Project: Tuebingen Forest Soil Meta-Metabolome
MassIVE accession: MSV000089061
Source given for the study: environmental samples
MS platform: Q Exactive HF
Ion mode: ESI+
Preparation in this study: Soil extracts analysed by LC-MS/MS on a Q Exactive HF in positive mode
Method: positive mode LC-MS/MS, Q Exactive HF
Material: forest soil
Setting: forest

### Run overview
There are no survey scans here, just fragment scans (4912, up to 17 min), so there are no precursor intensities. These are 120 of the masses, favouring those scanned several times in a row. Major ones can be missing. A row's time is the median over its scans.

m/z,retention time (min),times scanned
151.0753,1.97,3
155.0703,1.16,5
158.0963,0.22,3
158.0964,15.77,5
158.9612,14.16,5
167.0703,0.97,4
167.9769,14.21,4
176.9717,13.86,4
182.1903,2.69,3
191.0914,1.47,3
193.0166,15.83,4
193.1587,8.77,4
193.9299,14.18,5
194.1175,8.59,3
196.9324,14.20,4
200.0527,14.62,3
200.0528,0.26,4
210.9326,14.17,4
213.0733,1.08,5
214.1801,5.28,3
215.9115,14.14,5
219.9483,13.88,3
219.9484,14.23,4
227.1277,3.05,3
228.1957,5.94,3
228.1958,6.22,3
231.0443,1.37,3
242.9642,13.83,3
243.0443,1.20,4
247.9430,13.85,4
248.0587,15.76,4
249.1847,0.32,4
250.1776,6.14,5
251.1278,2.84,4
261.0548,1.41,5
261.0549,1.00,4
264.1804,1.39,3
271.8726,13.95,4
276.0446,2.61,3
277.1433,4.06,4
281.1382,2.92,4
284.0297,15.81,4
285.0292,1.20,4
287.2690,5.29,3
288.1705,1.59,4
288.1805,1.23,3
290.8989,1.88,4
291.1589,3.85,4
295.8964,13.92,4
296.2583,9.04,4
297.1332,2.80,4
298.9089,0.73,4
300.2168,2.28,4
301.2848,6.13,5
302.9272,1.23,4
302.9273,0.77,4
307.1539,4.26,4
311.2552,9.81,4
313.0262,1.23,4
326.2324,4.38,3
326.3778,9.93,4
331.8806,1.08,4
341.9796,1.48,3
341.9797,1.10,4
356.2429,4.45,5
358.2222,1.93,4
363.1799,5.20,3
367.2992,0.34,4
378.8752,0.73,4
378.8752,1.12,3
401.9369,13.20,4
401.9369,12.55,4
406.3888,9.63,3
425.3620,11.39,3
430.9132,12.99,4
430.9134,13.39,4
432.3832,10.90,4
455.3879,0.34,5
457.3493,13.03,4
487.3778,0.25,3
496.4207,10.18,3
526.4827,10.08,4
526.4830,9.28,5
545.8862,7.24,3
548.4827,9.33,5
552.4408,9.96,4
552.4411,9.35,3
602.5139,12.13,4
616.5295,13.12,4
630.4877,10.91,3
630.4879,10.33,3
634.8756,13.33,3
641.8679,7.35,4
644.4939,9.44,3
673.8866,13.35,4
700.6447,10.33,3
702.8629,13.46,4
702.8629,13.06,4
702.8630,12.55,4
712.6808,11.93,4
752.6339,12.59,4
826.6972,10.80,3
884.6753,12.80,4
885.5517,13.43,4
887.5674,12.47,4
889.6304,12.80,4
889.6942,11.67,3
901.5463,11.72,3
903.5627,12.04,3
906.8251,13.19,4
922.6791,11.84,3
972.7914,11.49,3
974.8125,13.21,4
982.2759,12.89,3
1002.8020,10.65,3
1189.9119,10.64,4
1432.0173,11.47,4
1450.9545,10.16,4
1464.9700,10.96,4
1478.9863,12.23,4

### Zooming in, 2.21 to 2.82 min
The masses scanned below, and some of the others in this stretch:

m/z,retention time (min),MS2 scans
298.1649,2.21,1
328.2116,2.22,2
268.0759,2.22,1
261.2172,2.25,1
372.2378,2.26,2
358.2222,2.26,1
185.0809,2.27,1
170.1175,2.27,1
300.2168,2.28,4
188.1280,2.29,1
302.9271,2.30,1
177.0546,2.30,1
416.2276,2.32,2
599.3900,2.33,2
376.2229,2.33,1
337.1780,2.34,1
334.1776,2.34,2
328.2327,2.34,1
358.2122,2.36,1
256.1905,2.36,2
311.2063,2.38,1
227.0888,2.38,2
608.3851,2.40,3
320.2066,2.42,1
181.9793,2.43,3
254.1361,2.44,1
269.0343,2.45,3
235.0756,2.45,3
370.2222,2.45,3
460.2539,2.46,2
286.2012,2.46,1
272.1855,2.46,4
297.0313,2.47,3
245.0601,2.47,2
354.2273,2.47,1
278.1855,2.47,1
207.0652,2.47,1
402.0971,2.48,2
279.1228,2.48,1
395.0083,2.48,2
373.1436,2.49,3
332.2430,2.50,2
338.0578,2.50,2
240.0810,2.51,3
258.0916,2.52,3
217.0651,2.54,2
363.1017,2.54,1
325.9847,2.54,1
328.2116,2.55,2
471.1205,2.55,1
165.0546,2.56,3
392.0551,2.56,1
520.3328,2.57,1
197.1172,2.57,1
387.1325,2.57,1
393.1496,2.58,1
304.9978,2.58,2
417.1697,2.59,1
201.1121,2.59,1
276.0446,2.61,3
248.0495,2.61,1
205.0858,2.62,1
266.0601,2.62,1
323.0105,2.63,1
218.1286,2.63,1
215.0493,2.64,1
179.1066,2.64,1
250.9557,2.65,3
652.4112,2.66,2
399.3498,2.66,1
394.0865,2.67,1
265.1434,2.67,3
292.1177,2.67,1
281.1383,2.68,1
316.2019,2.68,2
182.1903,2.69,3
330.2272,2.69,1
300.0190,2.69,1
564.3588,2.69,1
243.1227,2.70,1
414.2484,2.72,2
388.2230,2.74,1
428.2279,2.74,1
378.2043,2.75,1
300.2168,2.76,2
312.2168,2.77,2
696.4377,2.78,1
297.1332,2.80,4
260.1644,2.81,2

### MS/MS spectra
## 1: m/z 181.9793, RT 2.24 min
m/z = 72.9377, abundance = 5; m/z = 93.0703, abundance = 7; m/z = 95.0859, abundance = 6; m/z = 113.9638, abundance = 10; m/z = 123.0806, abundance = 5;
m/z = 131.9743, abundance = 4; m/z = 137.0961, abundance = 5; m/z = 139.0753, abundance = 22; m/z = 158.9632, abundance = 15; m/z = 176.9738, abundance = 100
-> Reads as inorganic or metal-containing ion. A better scan would help confirm this. Estimated probability 0.78.

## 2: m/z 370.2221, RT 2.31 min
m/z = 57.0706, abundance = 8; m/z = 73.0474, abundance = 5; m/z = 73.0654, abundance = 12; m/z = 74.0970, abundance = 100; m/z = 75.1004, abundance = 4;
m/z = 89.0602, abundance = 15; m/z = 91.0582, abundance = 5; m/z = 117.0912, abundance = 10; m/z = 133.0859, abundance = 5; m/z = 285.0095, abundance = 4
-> Tentative composition C19H32NO6+. Another ion of the same compound would help confirm this. Estimated probability 0.69.
Peak assignments:
57.0706 C4H9+
73.0654 C4H9O+
74.0970 C4H12N+
89.0602 C4H9O2+
117.0912 C6H13O2+

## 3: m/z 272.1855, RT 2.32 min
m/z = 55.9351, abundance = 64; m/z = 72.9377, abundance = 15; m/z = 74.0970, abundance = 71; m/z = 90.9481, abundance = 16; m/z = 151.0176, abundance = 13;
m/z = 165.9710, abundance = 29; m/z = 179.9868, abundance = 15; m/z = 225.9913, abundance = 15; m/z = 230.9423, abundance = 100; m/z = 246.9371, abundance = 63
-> The ion is C14H26NO4+. Much of the strong signal is not assigned to this ion.

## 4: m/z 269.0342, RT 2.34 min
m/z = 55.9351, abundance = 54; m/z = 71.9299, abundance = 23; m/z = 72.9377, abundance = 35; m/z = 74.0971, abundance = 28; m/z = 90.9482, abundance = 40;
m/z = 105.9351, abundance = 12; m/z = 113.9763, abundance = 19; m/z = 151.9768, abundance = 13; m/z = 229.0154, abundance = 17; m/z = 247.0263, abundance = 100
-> Likely iron adduct ion: FeC10H15NO4+. Estimated probability 0.87.

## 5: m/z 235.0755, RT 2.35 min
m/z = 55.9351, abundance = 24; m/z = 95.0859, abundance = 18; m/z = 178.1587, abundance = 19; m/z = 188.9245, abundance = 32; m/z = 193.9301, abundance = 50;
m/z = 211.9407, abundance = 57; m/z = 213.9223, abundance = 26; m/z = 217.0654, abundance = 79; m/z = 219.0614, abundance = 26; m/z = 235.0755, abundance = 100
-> Precursor loses H2O to 217.0654. Fragments with one fitting formula: 95.0859 C7H11+.

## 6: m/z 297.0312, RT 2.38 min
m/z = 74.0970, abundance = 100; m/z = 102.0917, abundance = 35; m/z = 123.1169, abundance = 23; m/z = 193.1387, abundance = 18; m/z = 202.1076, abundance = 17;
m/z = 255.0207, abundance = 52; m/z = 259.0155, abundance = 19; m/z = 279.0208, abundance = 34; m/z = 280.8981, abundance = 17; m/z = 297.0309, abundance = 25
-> Precursor loses H2O to 279.0208, C2H2O to 255.0207. Fragments with one fitting formula: 74.0970 C4H12N+.

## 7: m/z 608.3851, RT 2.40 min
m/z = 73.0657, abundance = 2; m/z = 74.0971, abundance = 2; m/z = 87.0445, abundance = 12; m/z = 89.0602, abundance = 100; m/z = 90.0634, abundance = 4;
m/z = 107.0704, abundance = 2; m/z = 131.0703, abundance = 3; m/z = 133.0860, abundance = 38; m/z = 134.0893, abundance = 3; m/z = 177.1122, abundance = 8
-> Formula C26H54O14, ion [M+NH4]+. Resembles HO-PEG13-OH (OCCOCCOCCOCCOCCOCCOCCOCCOCCOCCOCCOCCOCCO) but not peak for peak; possibly an isomer.
Peak assignments:
73.0657 C4H9O+
87.0445 C4H7O2+
89.0602 C4H9O2+
177.1122 C8H17O4+

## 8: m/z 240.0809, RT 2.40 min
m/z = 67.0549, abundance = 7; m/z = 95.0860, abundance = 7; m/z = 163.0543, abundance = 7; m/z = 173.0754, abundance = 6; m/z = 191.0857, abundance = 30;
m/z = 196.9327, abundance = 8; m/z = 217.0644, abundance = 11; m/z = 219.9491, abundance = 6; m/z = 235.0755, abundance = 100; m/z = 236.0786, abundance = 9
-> Fragments with one fitting formula: 95.0860 C7H11+.

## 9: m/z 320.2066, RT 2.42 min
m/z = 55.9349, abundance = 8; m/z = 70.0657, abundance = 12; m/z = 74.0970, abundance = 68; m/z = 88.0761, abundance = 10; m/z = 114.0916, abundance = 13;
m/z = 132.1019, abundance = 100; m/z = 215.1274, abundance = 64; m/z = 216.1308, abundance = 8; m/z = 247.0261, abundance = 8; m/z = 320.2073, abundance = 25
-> Likely formula C15H29NO6 ([M+H]+, ion C15H30NO6+). Estimated probability 0.93.
Candidates for C15H29NO6 [M+H]+, with the chance of each:
O=C(O)CCCCCCCC(=O)OCCN(CCO)CCO (in silico), p=0.13
other, p=0.87
Peak assignments:
70.0657 C4H8N+
74.0970 C4H12N+
88.0761 C4H10NO+
114.0916 C6H12NO+
132.1019 C6H14NO2+
215.1274 C11H19O4+
320.2073 C15H30NO6+ (precursor)

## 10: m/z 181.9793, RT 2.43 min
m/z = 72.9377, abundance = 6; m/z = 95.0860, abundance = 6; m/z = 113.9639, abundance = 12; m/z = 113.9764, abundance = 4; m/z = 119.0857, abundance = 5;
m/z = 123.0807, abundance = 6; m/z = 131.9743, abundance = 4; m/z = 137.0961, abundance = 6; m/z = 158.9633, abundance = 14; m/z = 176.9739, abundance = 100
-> Reads as inorganic or metal-containing ion. Estimated probability 0.80.

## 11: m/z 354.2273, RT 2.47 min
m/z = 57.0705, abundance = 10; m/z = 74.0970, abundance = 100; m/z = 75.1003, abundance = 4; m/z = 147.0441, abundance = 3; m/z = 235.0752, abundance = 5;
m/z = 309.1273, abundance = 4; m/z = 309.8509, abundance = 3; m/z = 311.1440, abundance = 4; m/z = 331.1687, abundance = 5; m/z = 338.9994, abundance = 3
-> Tentative composition C19H32NO5+. Estimated probability 0.84.
Peak assignments:
57.0705 C4H9+
74.0970 C4H12N+

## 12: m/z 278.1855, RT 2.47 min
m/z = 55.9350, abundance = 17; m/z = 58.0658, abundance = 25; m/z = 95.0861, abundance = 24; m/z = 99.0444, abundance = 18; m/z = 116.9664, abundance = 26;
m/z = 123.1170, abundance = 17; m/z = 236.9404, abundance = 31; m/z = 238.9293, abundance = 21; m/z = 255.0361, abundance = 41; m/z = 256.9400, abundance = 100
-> Fragments with one fitting formula: 123.1170 C9H15+, 99.0444 C5H7O2+, 95.0861 C7H11+.

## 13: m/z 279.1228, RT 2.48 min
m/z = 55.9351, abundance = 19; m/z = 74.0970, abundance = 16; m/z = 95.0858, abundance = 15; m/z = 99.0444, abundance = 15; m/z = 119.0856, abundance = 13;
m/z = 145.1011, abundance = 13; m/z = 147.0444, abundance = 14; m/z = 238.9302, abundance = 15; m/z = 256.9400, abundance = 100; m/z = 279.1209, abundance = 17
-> Fragments with one fitting formula: 145.1011 C11H13+, 119.0856 C9H11+, 99.0444 C5H7O2+, 95.0858 C7H11+, 74.0970 C4H12N+.

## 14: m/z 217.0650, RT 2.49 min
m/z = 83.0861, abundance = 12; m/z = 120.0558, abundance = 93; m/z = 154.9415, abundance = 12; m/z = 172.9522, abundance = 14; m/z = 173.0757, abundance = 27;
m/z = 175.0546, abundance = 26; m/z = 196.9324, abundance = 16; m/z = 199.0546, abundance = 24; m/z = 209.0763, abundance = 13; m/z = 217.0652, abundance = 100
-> Precursor loses H2O to 199.0546, C2H2O to 175.0546, CO2 to 173.0757. Fragments with one fitting formula: 83.0861 C6H11+.

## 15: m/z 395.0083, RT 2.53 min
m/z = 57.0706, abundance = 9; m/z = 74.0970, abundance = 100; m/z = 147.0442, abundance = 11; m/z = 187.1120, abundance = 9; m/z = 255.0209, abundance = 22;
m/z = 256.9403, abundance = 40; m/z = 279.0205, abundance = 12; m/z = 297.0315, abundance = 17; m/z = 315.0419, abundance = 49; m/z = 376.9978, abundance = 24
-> Precursor loses H2O to 376.9978, HPO3 to 315.0419, H3PO4 to 297.0315. Fragments with one fitting formula: 74.0970 C4H12N+.

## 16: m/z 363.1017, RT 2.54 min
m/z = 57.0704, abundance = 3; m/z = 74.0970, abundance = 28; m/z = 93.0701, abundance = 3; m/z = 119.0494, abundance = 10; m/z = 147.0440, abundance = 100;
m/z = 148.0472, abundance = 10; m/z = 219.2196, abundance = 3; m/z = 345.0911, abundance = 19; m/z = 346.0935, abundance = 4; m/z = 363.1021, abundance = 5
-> Precursor loses H2O to 345.0911. Fragments with one fitting formula: 74.0970 C4H12N+.

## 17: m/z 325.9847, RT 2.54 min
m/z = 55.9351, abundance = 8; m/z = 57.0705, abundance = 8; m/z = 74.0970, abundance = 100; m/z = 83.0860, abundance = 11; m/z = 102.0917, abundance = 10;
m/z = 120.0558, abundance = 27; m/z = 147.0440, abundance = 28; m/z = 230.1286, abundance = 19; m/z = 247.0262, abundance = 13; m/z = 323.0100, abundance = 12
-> Candidate ion formulas, none certain: C13H13BrNO2S+, score 0.38. Fragments with one fitting formula: 120.0558 C6H6N3+, 102.0917 C5H12NO+, 83.0860 C6H11+, 74.0970 C4H12N+.

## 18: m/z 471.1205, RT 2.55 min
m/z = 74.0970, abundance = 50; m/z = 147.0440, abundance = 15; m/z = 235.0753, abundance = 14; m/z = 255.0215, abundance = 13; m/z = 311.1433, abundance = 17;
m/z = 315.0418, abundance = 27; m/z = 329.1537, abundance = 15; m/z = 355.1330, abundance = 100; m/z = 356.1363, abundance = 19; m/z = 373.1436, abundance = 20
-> Precursor loses H3PO4 to 373.1436. Fragments with one fitting formula: 74.0970 C4H12N+.

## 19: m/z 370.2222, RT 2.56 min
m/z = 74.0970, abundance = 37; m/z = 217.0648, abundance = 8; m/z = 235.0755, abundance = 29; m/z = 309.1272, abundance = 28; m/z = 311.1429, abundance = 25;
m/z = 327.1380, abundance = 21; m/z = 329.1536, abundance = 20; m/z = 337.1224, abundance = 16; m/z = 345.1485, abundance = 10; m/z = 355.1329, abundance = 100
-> Tentative composition C19H32NO6+. Much of the strong signal is not assigned to this ion.

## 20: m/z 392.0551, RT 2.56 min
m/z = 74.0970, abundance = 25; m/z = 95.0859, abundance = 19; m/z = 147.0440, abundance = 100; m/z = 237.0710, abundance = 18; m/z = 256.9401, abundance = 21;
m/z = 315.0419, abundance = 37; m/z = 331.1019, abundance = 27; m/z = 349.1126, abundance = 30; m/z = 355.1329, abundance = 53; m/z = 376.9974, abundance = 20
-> Fragments with one fitting formula: 95.0859 C7H11+, 74.0970 C4H12N+.

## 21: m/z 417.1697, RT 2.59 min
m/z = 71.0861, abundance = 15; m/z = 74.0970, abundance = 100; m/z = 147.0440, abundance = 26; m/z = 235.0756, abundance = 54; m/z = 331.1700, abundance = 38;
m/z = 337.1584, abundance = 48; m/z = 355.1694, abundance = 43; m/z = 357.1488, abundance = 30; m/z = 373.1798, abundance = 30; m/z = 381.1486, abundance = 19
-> Candidate ion formulas, none certain: C18H29N2O7S+, score 0.11. Precursor loses 2 H2O to 381.1486, CO2 to 373.1798, C2H4O2 to 357.1488, C3H2O3 to 331.1700. Fragments with one fitting formula: 74.0970 C4H12N+, 71.0861 C5H11+.

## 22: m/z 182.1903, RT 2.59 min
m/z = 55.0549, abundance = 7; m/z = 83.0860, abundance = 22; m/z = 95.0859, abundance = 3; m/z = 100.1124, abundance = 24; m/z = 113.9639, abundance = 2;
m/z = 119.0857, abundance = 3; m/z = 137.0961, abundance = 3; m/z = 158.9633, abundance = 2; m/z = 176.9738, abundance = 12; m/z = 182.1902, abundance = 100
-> The ion is C12H24N+. Estimated probability 1.00.
Peak assignments:
55.0549 C4H7+
83.0860 C6H11+
95.0859 C7H11+
100.1124 C6H14N+
182.1902 C12H24N+ (precursor)

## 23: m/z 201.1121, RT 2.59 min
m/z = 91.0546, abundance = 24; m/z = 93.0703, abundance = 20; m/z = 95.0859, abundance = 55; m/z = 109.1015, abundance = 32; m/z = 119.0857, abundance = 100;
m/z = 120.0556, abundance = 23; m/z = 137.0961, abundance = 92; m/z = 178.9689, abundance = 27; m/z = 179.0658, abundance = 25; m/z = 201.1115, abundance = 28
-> Likely formula C10H16O4 ([M+H]+, ion C10H17O4+). Estimated probability 0.89.
Peak assignments:
91.0546 C7H7+
93.0703 C7H9+
95.0859 C7H11+
109.1015 C8H13+
119.0857 C9H11+
137.0961 C9H13O+
201.1115 C10H17O4+ (precursor)

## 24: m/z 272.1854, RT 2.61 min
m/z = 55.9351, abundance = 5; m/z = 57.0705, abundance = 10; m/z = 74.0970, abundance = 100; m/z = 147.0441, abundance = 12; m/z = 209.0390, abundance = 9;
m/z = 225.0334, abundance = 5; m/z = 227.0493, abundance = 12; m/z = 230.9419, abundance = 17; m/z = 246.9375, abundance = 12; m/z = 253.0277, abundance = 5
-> The ion is C14H26NO4+. Estimated probability 0.99.
Peak assignments:
57.0705 C4H9+
147.0441 C9H7O2+

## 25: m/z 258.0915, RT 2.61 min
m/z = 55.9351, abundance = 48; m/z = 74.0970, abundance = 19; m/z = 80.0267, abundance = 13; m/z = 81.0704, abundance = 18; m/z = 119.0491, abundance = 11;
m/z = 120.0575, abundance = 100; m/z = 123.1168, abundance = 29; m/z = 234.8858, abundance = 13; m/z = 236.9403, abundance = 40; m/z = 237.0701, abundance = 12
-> Fragments with one fitting formula: 123.1168 C9H15+, 119.0491 C8H7O+, 81.0704 C6H9+, 74.0970 C4H12N+.

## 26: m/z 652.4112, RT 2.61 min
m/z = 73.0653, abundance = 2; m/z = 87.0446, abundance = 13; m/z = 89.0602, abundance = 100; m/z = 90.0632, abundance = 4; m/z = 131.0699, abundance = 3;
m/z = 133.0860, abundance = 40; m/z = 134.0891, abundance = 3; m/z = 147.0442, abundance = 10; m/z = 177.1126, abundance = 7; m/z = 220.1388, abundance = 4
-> [M+NH4]+ of C28H58O15. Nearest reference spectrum HO-PEG14-OH, C(COCCOCCOCCOCCOCCOCCOCCOCCOCCOCCOCCO)OCCOCCO; the fit is partial, so an isomer is as likely.
Peak assignments:
73.0653 C4H9O+
87.0446 C4H7O2+
89.0602 C4H9O2+
131.0699 C6H11O3+
177.1126 C8H17O4+

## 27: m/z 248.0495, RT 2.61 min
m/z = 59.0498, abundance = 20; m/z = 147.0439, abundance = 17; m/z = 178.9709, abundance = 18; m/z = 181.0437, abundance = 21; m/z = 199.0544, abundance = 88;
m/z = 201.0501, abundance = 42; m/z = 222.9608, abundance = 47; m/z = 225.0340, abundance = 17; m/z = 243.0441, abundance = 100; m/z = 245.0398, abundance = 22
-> No confident match or formula.

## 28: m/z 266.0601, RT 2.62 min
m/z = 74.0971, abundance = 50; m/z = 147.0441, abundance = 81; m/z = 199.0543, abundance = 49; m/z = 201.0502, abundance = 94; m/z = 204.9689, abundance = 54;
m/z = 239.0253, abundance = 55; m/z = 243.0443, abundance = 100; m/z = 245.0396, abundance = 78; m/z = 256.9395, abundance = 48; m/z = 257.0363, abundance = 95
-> Unassigned.

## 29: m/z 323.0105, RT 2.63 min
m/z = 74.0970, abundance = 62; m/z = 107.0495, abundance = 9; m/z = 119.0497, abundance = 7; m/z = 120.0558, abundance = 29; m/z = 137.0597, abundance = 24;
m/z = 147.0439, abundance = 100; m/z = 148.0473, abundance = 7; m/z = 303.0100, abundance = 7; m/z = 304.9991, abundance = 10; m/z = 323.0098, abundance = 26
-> Fragments with one fitting formula: 120.0558 C6H6N3+, 107.0495 C7H7O+, 74.0970 C4H12N+.

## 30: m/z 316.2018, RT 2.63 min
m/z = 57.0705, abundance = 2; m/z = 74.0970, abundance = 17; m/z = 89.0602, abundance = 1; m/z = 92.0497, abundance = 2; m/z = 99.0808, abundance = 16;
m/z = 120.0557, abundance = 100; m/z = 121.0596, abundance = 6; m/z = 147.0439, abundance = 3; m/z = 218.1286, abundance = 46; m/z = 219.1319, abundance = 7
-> Formula only (level 4): C18H25N3O2, [M+H]+.
Peak assignments:
74.0970 C4H12N+
99.0808 C6H11O+
120.0557 C6H6N3+
218.1286 C12H16N3O+

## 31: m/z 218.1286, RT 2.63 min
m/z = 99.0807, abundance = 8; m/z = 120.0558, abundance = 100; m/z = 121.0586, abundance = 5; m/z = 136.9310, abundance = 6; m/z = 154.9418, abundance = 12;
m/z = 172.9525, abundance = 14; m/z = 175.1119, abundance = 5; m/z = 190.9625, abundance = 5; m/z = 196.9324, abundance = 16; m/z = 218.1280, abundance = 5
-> Likely formula C12H15N3O ([M+H]+, ion C12H16N3O+). Estimated probability 0.82.
Peak assignments:
99.0807 C6H11O+
120.0558 C6H6N3+
218.1280 C12H16N3O+ (precursor)

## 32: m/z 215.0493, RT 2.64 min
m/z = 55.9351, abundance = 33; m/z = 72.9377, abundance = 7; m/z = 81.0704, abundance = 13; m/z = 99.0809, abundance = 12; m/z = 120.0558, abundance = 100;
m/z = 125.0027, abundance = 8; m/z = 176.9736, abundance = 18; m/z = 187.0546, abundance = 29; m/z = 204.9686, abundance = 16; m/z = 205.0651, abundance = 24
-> Precursor loses CO to 187.0546. Fragments with one fitting formula: 99.0809 C6H11O+, 81.0704 C6H9+.

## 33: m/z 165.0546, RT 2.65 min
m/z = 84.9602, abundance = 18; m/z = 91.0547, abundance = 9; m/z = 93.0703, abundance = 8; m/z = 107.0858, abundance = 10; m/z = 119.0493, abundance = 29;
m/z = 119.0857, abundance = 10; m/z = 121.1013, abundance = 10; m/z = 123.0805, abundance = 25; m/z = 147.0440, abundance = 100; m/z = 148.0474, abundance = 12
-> The ion is C9H9O3+. Estimated probability 1.00.
Peak assignments:
91.0547 C7H7+
93.0703 C7H9+
119.0493 C8H7O+
147.0440 C9H7O2+

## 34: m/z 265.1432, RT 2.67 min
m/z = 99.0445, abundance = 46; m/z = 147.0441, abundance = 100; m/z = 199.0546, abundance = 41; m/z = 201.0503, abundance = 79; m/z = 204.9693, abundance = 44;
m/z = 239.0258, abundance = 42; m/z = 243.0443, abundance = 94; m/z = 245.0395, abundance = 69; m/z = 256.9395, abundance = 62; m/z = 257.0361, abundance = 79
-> The ion is C15H21O4+. Estimated probability 0.99.
Peak assignments:
99.0445 C5H7O2+
147.0441 C9H7O2+

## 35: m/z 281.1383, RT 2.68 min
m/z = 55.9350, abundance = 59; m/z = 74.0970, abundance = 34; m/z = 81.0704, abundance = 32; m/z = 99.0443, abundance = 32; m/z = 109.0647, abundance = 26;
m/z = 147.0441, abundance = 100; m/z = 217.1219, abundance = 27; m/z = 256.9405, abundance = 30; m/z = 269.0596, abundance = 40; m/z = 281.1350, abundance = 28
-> Likely formula C15H20O5 ([M+H]+, ion C15H21O5+). Estimated probability 0.89.
Peak assignments:
81.0704 C6H9+
99.0443 C5H7O2+
109.0647 C7H9O+
147.0441 C9H7O2+
217.1219 C14H17O2+

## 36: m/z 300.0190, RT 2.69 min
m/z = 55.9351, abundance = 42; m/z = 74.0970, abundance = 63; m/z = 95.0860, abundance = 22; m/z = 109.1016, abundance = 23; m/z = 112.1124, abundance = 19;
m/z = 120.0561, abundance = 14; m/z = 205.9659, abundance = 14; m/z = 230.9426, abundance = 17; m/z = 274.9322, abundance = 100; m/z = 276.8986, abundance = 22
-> Fragments with one fitting formula: 95.0860 C7H11+, 74.0970 C4H12N+.

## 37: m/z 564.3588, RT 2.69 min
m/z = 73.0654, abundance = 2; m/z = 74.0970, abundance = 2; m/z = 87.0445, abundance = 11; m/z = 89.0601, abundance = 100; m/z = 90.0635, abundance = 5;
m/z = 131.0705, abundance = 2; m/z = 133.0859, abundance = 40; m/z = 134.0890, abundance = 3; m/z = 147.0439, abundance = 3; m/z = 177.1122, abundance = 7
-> Formula C24H50O13, ion [M+NH4]+. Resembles dodecaethylene glycol (OCCOCCOCCOCCOCCOCCOCCOCCOCCOCCOCCOCCO) but not peak for peak; possibly an isomer.
Peak assignments:
73.0654 C4H9O+
87.0445 C4H7O2+
89.0601 C4H9O2+
131.0705 C6H11O3+
177.1122 C8H17O4+

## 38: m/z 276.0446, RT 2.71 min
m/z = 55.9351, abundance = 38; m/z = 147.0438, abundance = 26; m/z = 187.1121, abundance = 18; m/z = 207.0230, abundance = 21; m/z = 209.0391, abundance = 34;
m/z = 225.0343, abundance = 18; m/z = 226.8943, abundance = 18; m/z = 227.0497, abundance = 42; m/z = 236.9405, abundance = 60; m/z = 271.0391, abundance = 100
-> Unknown.

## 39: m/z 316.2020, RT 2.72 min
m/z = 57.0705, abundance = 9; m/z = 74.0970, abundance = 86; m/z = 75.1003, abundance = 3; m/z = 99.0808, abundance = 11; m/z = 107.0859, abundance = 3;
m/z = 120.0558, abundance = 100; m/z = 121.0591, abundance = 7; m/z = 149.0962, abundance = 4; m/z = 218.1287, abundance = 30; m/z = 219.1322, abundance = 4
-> Candidate ion formulas, none certain: C18H26N3O2+, score 0.27. Fragments with one fitting formula: 120.0558 C6H6N3+, 99.0808 C6H11O+, 74.0970 C4H12N+.

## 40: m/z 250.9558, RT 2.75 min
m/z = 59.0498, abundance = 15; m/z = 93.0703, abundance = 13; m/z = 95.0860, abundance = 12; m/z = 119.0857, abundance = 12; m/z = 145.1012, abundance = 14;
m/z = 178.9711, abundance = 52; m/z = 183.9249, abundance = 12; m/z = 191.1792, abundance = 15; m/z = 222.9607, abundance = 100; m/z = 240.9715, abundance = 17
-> Precursor loses CO to 222.9607.

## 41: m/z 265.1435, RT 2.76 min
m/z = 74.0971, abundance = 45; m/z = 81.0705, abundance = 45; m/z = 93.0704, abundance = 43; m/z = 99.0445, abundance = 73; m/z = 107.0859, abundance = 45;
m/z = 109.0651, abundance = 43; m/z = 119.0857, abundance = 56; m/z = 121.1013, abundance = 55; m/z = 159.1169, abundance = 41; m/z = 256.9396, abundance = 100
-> Likely formula C15H20O4 ([M+H]+, ion C15H21O4+). Estimated probability 0.83.
Peak assignments:
81.0705 C6H9+
93.0704 C7H9+
99.0445 C5H7O2+
107.0859 C8H11+
109.0651 C7H9O+
119.0857 C9H11+
159.1169 C12H15+

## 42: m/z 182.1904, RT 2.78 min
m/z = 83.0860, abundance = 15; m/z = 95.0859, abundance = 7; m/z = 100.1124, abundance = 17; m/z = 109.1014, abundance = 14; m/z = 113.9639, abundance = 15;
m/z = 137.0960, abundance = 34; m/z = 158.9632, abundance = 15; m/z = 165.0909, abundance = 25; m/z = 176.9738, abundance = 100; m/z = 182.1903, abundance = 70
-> The ion is C12H24N+. Much of the strong signal is not assigned to this ion.

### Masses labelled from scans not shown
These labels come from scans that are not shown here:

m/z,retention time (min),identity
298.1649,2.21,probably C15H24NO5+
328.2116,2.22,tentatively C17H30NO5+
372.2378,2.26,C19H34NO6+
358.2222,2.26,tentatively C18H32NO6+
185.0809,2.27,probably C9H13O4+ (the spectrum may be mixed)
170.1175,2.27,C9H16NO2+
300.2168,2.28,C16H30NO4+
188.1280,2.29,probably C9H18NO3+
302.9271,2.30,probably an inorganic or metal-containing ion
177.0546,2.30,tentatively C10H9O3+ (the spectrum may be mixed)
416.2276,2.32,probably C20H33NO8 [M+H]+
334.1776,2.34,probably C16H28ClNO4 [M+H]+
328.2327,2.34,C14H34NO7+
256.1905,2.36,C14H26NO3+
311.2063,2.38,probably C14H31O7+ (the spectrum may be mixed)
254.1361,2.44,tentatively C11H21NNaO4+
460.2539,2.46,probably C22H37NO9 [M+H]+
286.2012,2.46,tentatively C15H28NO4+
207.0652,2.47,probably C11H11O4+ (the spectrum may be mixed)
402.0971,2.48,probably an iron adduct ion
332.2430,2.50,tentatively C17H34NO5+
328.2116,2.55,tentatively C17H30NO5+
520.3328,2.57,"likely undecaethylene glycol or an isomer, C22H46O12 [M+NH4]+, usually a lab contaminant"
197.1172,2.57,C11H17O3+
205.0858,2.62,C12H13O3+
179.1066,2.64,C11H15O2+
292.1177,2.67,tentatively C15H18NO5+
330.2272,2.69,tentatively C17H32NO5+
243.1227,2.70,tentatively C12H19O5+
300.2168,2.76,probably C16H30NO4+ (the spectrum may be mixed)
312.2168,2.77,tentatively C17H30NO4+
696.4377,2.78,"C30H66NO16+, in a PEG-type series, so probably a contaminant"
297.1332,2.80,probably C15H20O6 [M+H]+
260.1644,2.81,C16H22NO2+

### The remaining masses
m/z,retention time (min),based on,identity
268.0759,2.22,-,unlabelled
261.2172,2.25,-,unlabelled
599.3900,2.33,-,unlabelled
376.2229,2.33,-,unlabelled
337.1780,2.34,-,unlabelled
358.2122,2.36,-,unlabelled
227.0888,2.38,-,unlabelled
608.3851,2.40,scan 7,"tentatively HO-PEG13-OH or an isomer, C26H54O14 [M+NH4]+, usually a lab contaminant"
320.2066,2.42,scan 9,probably C15H29NO6 [M+H]+
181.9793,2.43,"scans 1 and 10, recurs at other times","probably an inorganic or metal-containing ion (perhaps background, or a peak's tail)"
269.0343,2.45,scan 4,probably an iron adduct ion
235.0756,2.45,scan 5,unlabelled
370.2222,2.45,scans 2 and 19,tentatively C19H32NO6+
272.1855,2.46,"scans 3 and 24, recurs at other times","probably C14H26NO4+ (the spectrum may be mixed) (perhaps background, or a peak's tail)"
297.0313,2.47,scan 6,unlabelled
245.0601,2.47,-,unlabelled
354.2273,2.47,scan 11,tentatively C19H32NO5+
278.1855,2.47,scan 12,unlabelled
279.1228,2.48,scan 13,unlabelled
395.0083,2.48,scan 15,unlabelled
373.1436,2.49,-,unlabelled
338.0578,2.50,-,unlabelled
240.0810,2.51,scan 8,unlabelled
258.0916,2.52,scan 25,unlabelled
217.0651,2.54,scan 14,unlabelled
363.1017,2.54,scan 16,unlabelled
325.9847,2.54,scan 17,unlabelled
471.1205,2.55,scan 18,unlabelled
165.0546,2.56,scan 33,C9H9O3+
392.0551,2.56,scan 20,unlabelled
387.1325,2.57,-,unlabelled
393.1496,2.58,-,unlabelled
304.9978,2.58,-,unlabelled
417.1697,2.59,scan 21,unlabelled
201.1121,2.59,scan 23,probably C10H16O4 [M+H]+
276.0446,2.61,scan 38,unlabelled
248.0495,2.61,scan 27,unlabelled
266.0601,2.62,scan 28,unlabelled
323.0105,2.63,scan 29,unlabelled
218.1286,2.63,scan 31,probably C12H15N3O [M+H]+
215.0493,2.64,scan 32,unlabelled
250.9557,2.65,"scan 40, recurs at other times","unlabelled (perhaps background, or a peak's tail)"
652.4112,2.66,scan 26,"tentatively HO-PEG14-OH or an isomer, C28H58O15 [M+NH4]+, usually a lab contaminant"
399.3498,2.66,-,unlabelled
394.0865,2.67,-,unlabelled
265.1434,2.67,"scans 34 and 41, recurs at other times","probably C15H20O4 [M+H]+ (perhaps background, or a peak's tail)"
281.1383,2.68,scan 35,probably C15H20O5 [M+H]+
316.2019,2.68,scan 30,probably C18H25N3O2 [M+H]+
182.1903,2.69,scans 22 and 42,C12H24N+
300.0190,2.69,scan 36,unlabelled
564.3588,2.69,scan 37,"tentatively dodecaethylene glycol or an isomer, C24H50O13 [M+NH4]+, usually a lab contaminant"
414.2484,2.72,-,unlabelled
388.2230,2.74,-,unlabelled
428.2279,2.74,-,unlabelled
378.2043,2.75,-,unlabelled